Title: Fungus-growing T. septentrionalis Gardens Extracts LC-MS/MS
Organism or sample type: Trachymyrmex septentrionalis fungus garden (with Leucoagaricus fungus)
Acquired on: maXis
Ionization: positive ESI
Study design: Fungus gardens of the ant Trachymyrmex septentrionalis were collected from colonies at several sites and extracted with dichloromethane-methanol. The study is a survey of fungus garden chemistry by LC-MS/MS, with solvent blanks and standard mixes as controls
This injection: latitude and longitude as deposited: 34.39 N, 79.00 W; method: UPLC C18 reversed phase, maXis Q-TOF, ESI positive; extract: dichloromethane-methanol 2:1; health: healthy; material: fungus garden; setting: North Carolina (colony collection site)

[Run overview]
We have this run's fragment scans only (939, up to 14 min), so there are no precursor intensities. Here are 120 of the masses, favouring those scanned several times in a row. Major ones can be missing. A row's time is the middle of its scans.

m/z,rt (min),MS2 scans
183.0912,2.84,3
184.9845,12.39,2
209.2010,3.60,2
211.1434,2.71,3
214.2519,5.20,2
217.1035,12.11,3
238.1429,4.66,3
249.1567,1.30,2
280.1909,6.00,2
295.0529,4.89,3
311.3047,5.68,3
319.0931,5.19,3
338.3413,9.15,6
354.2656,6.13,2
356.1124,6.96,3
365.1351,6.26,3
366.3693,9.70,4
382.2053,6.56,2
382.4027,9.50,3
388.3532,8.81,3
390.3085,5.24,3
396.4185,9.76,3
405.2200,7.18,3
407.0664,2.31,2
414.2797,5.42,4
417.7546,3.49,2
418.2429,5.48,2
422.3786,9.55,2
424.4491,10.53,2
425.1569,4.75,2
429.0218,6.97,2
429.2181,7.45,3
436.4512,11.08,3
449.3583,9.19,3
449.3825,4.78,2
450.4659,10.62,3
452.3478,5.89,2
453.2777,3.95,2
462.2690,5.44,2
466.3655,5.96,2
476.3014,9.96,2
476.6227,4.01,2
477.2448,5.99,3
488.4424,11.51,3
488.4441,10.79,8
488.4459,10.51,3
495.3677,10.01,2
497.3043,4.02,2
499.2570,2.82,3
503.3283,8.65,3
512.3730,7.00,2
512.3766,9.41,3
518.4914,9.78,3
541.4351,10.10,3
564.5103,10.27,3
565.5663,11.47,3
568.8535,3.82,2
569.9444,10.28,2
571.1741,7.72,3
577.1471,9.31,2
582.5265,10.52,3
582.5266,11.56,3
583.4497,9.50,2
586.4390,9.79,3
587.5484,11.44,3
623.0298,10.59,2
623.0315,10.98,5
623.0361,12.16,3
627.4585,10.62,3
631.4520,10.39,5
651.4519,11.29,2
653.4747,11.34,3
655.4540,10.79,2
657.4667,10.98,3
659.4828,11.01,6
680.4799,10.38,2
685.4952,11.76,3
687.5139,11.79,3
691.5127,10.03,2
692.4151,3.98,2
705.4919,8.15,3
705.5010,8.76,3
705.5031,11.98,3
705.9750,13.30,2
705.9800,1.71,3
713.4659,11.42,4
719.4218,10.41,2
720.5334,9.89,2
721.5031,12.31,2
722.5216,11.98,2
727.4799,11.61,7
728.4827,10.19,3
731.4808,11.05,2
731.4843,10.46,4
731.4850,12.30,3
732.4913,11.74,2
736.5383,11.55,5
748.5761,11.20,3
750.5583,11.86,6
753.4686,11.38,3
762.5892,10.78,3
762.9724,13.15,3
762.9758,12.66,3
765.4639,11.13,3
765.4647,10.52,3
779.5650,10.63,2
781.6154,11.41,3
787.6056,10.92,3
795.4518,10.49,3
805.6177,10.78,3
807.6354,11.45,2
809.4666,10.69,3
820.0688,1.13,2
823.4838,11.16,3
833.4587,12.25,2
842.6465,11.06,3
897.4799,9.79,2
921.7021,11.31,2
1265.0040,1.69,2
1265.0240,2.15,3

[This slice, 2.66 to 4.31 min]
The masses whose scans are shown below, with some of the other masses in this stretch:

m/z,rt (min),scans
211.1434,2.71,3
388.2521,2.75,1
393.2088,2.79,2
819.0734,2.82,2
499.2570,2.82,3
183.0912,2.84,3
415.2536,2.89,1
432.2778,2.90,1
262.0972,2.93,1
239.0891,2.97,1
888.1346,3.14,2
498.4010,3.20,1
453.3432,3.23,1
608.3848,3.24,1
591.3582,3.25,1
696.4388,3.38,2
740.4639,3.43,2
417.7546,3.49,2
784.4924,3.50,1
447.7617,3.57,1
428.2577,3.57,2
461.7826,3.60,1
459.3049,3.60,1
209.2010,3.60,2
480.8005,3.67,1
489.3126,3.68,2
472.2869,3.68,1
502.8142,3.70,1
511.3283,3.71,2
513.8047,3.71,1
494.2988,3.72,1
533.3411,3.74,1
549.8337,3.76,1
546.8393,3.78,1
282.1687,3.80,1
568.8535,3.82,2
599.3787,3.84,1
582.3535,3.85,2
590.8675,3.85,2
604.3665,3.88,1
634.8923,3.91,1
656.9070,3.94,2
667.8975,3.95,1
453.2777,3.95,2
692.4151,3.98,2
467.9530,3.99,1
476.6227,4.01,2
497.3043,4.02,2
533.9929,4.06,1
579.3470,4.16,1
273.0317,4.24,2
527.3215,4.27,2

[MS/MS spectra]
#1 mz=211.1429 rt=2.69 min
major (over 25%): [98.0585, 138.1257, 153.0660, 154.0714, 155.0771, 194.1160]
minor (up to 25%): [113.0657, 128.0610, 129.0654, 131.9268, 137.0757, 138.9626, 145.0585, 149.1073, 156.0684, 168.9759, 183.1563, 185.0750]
C11H19N2O2+; most likely C11H18N2O2 as [M+H]+. No structure assigned. Some main peaks are unassigned, so the spectrum may be mixed.

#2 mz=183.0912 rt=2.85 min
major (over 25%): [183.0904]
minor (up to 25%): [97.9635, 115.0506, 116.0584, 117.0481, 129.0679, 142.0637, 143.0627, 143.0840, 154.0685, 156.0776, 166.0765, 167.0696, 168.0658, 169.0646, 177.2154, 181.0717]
Ion formula probably C12H11N2+. A better scan would help confirm this.

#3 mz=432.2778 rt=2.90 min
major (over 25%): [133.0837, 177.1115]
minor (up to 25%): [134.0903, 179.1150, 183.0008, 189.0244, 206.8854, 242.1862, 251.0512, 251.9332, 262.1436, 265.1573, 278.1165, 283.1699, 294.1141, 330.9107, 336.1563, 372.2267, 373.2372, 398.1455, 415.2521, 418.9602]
Ion formula probably C18H42NO10+. This spectrum alone may not be enough to confirm it. Some main peaks are unassigned, so the spectrum may be mixed.

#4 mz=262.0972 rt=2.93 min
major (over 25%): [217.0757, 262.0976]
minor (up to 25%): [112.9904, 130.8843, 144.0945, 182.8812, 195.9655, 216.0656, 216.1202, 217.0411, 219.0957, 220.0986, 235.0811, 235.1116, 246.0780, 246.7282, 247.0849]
C16H12N3O+; most likely C16H11N3O as [M+H]+. No structure assigned.

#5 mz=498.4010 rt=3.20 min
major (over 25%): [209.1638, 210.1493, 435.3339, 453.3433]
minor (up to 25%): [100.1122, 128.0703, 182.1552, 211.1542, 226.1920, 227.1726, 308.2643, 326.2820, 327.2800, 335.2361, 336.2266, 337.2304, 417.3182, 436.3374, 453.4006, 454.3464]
Ion formula probably C25H56NO8+. This spectrum alone may not be enough to confirm it.
Peak assignments:
- 182.1552 C11H20NO+
- 210.1493 C12H20NO2+
- 435.3339 C23H47O7+
- 453.3433 C23H49O8+ (C2H7N lost)

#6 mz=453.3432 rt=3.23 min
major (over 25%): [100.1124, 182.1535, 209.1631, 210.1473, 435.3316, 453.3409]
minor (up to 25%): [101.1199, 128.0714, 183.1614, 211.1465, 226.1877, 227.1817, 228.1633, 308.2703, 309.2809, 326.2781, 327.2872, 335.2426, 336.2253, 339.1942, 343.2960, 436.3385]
Composition C24H45N4O4+; not identified further. Class: Lactams.
Peak assignments:
- 100.1124 C6H14N+
- 128.0714 C6H10NO2+
- 182.1535 C11H20NO+
- 183.1614 C9H19N4+
- 210.1473 C10H18N4O+•
- 308.2703 C18H34N3O+ (C6H11NO3 lost)
- 309.2809 C20H37O2+ (C4H8N4O2 lost)
- 326.2781 C18H36N3O2+ (C6H9NO2 lost)
- 335.2426 C18H31N4O2+ (C6H14O2 lost)
- 343.2960 C19H39N2O3+ (C5H6N2O lost)
- 435.3316 C24H43N4O3+ (H2O lost)
- 436.3385 C24H44N4O3+•
- 453.3409 C24H45N4O4+ precursor

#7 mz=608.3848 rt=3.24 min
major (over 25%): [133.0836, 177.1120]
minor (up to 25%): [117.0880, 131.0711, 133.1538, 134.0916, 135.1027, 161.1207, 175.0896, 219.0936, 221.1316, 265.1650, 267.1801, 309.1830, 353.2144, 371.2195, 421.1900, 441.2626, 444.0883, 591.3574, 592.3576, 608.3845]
Composition C26H58NO14+; not identified further. Some main peaks are unassigned, so the spectrum may be mixed.

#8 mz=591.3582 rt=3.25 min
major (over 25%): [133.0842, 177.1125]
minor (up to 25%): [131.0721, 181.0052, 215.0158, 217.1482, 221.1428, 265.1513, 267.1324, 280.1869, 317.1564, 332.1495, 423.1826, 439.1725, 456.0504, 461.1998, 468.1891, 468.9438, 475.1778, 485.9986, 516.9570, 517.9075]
Ion formula probably C26H55O14+. Some main peaks are unassigned, so the spectrum may be mixed.

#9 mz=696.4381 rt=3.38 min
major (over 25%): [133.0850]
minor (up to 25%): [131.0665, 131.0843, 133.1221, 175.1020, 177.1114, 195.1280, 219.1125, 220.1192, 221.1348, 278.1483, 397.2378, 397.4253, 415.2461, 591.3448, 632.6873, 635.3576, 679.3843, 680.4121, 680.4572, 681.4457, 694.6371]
Likely HO-PEG15-OH, OCCOCCOCCOCCOCCOCCOCCOCCOCCOCCOCCOCCOCCOCCOCCO (C30H62O16, [M+NH4]+). Class: Organooxygen compounds.
Structure candidates for C30H62O16 [M+NH4]+, most likely first:
- HO-PEG15-OH, OCCOCCOCCOCCOCCOCCOCCOCCOCCOCCOCCOCCOCCOCCOCCO (0.83)
- none of these (0.17)
Peak assignments:
- 133.0850 C6H13O3+ from *CCOCCOCCO
- 177.1114 C8H17O4+ from *CCOCCOCCOCCO
- 680.4121 C29H62NO16+ (CH4 lost)

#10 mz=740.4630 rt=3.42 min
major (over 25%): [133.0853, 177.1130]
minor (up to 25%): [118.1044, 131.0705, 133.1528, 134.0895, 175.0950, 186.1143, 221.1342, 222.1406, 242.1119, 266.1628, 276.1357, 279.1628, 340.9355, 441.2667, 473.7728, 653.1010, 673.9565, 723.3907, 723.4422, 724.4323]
Likely HO-PEG16-OH, OCCOCCOCCOCCOCCOCCOCCOCCOCCOCCOCCOCCOCCOCCOCCOCCO (C32H66O17, [M+NH4]+). Class: Organooxygen compounds.
Structure candidates for C32H66O17 [M+NH4]+, most likely first:
- HO-PEG16-OH, OCCOCCOCCOCCOCCOCCOCCOCCOCCOCCOCCOCCOCCOCCOCCOCCO (0.83)
- none of these (0.17)
Peak assignments:
- 131.0705 C6H11O3+
- 133.0853 C6H13O3+ from *CCOCCOCCO
- 177.1130 C8H17O4+ from *CCOCCOCCOCCO
- 221.1342 C17H17+
- 723.4422 C32H67O17+ (NH3 lost)
- 724.4323 C31H66NO17+ (CH4 lost)

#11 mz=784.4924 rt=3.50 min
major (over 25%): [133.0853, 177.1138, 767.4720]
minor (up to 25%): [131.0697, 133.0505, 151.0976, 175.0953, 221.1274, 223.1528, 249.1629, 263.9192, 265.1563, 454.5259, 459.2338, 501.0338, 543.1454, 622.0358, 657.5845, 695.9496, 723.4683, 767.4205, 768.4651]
Ion formula probably C34H74NO18+.
Peak assignments:
- 131.0697 C6H11O3+
- 133.0505 C5H9O4+
- 133.0853 C6H13O3+
- 151.0976 C6H15O4+
- 175.0953 C8H15O4+
- 177.1138 C11H15NO+•
- 223.1528 C10H23O5+
- 249.1629 C19H21+
- 768.4651 C33H70NO18+ (CH4 lost)

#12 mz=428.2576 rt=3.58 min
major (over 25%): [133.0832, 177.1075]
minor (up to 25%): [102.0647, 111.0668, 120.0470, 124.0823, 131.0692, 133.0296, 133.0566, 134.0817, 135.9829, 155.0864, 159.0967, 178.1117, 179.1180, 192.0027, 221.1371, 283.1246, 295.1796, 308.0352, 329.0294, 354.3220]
Small ions: 155.0864 C12H11+, 134.0817 C5H12NO3+.

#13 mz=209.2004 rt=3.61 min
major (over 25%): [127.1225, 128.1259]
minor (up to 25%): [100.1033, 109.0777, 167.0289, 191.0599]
Ranked ion formulas (unconfirmed): C13H25N2+ 0.18. Small ions: 127.1225 C7H15N2+.

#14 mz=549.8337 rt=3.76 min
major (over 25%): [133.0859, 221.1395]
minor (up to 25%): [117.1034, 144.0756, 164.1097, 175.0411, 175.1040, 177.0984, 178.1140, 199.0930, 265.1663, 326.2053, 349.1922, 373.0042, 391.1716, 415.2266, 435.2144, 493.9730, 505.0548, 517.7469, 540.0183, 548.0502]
Small ions: 144.0756 C5H10N3O2+, 117.1034 C5H13N2O+.

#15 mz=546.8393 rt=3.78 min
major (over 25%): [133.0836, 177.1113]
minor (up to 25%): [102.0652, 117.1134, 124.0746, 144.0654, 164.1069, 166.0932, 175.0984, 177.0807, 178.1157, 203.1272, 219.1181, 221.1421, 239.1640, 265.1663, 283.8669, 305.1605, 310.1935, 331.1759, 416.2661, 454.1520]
Small ions: 144.0654 C6H10NO3+, 117.1134 C4H13N4+, 102.0652 C3H8N3O+.

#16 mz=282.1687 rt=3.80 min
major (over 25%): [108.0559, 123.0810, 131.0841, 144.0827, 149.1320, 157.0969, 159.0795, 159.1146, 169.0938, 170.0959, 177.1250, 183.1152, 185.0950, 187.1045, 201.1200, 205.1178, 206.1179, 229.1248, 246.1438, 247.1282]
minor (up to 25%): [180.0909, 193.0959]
Tentatively Cycloheximide, CC1CC(C)C(=O)C(C(O)CC2CC(=O)NC(=O)C2)C1 (C15H23NO4, [M+H]+). Some main peaks are unassigned, so the spectrum may be mixed.

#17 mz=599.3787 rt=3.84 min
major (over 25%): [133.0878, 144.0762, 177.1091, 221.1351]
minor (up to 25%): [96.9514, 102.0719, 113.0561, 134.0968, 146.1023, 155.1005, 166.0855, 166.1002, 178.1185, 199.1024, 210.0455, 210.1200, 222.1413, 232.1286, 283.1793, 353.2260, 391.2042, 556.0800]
Small ions: 144.0762 C5H10N3O2+, 134.0968 C9H12N+.

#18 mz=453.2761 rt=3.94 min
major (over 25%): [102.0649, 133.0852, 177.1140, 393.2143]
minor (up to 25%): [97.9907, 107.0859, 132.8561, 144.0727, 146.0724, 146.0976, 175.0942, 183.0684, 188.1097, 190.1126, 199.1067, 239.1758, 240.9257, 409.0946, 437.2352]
Small ions: 146.0976 C10H12N+, 107.0859 C8H11+.

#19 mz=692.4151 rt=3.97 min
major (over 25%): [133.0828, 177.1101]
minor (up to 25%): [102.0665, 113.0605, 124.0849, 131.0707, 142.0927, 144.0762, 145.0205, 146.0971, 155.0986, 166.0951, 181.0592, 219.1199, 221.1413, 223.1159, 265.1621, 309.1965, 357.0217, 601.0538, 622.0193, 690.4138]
Small ions: 144.0762 C5H10N3O2+, 113.0605 C6H9O2+.

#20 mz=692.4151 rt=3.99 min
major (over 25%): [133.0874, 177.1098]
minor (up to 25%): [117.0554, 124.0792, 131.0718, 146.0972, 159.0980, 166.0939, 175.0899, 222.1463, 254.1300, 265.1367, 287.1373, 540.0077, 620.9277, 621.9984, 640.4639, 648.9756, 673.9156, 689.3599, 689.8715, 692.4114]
Small ions: 146.0972 C10H12N+, 117.0554 C5H9O3+.

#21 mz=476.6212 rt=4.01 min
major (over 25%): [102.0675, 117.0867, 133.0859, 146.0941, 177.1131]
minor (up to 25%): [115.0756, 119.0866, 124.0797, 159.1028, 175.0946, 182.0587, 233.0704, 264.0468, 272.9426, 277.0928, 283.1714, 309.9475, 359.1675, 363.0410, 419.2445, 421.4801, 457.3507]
Small ions: 119.0866 C9H11+.

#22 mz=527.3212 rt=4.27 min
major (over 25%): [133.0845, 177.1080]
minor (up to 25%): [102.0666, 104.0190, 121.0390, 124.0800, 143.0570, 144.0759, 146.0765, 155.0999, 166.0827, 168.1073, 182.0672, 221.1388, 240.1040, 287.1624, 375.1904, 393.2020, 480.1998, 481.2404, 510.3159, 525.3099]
Ion formula probably C28H47O9+. A better scan would help confirm this.

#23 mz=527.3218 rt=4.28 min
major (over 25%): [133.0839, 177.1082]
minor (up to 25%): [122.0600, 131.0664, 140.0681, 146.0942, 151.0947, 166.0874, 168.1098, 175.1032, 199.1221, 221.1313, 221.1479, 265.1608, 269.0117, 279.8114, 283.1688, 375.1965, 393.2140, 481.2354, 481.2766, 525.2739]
Ion formula probably C28H47O9+. A better scan would help confirm this. Some main peaks are unassigned, so the spectrum may be mixed.

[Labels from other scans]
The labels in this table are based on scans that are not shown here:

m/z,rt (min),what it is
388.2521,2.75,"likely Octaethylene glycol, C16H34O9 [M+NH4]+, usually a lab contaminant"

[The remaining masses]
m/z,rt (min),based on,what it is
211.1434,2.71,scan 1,probably C11H18N2O2 [M+H]+ (the spectrum may be mixed)
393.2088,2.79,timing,"probably [M+Na]+ of the molecule that gives 388.2521 (likely Octaethylene glycol), usually a lab contaminant"
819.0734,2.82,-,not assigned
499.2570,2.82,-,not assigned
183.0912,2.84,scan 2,tentatively C12H11N2+
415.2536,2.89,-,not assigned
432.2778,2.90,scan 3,tentatively C18H42NO10+ (the spectrum may be mixed)
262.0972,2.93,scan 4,probably C16H11N3O [M+H]+
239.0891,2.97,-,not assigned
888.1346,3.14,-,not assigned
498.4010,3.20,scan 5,tentatively C25H56NO8+
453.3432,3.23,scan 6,C24H45N4O4+
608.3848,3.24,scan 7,probably C26H58NO14+ (the spectrum may be mixed)
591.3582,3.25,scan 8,tentatively C26H55O14+ (the spectrum may be mixed)
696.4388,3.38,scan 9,"likely HO-PEG15-OH, C30H62O16 [M+NH4]+, usually a lab contaminant"
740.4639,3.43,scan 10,"likely HO-PEG16-OH, C32H66O17 [M+NH4]+, usually a lab contaminant"
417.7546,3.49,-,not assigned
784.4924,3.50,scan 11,tentatively C34H74NO18+
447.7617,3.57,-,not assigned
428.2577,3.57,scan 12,not assigned
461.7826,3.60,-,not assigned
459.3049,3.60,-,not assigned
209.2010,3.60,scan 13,not assigned
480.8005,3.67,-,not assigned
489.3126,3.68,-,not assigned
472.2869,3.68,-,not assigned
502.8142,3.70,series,"probably a PEG-type polymer or detergent, in a series 44.026 Da apart in neutral mass"
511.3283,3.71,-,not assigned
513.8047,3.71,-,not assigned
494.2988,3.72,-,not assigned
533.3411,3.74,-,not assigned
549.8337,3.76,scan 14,not assigned
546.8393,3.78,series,"probably a PEG-type polymer or detergent, in a series 44.026 Da apart in neutral mass"
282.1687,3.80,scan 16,"tentatively Cycloheximide, C15H23NO4 [M+H]+ (the spectrum may be mixed)"
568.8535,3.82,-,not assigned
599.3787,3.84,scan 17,not assigned
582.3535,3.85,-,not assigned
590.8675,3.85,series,"probably a PEG-type polymer or detergent, in a series 44.026 Da apart in neutral mass"
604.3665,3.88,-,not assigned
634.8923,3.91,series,"probably a PEG-type polymer or detergent, in a series 44.026 Da apart in neutral mass"
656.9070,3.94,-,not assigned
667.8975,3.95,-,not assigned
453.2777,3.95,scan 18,not assigned
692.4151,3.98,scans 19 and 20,not assigned
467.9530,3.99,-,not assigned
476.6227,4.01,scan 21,not assigned
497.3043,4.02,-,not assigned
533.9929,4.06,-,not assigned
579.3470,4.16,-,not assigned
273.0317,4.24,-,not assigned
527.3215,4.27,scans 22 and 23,tentatively C28H47O9+

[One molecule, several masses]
- At 2.75 min, 2 masses probably come from one molecule, likely Octaethylene glycol (C16H34O9), usually a lab contaminant: 388.2521 [M+NH4]+ and 393.2088 [M+Na]+.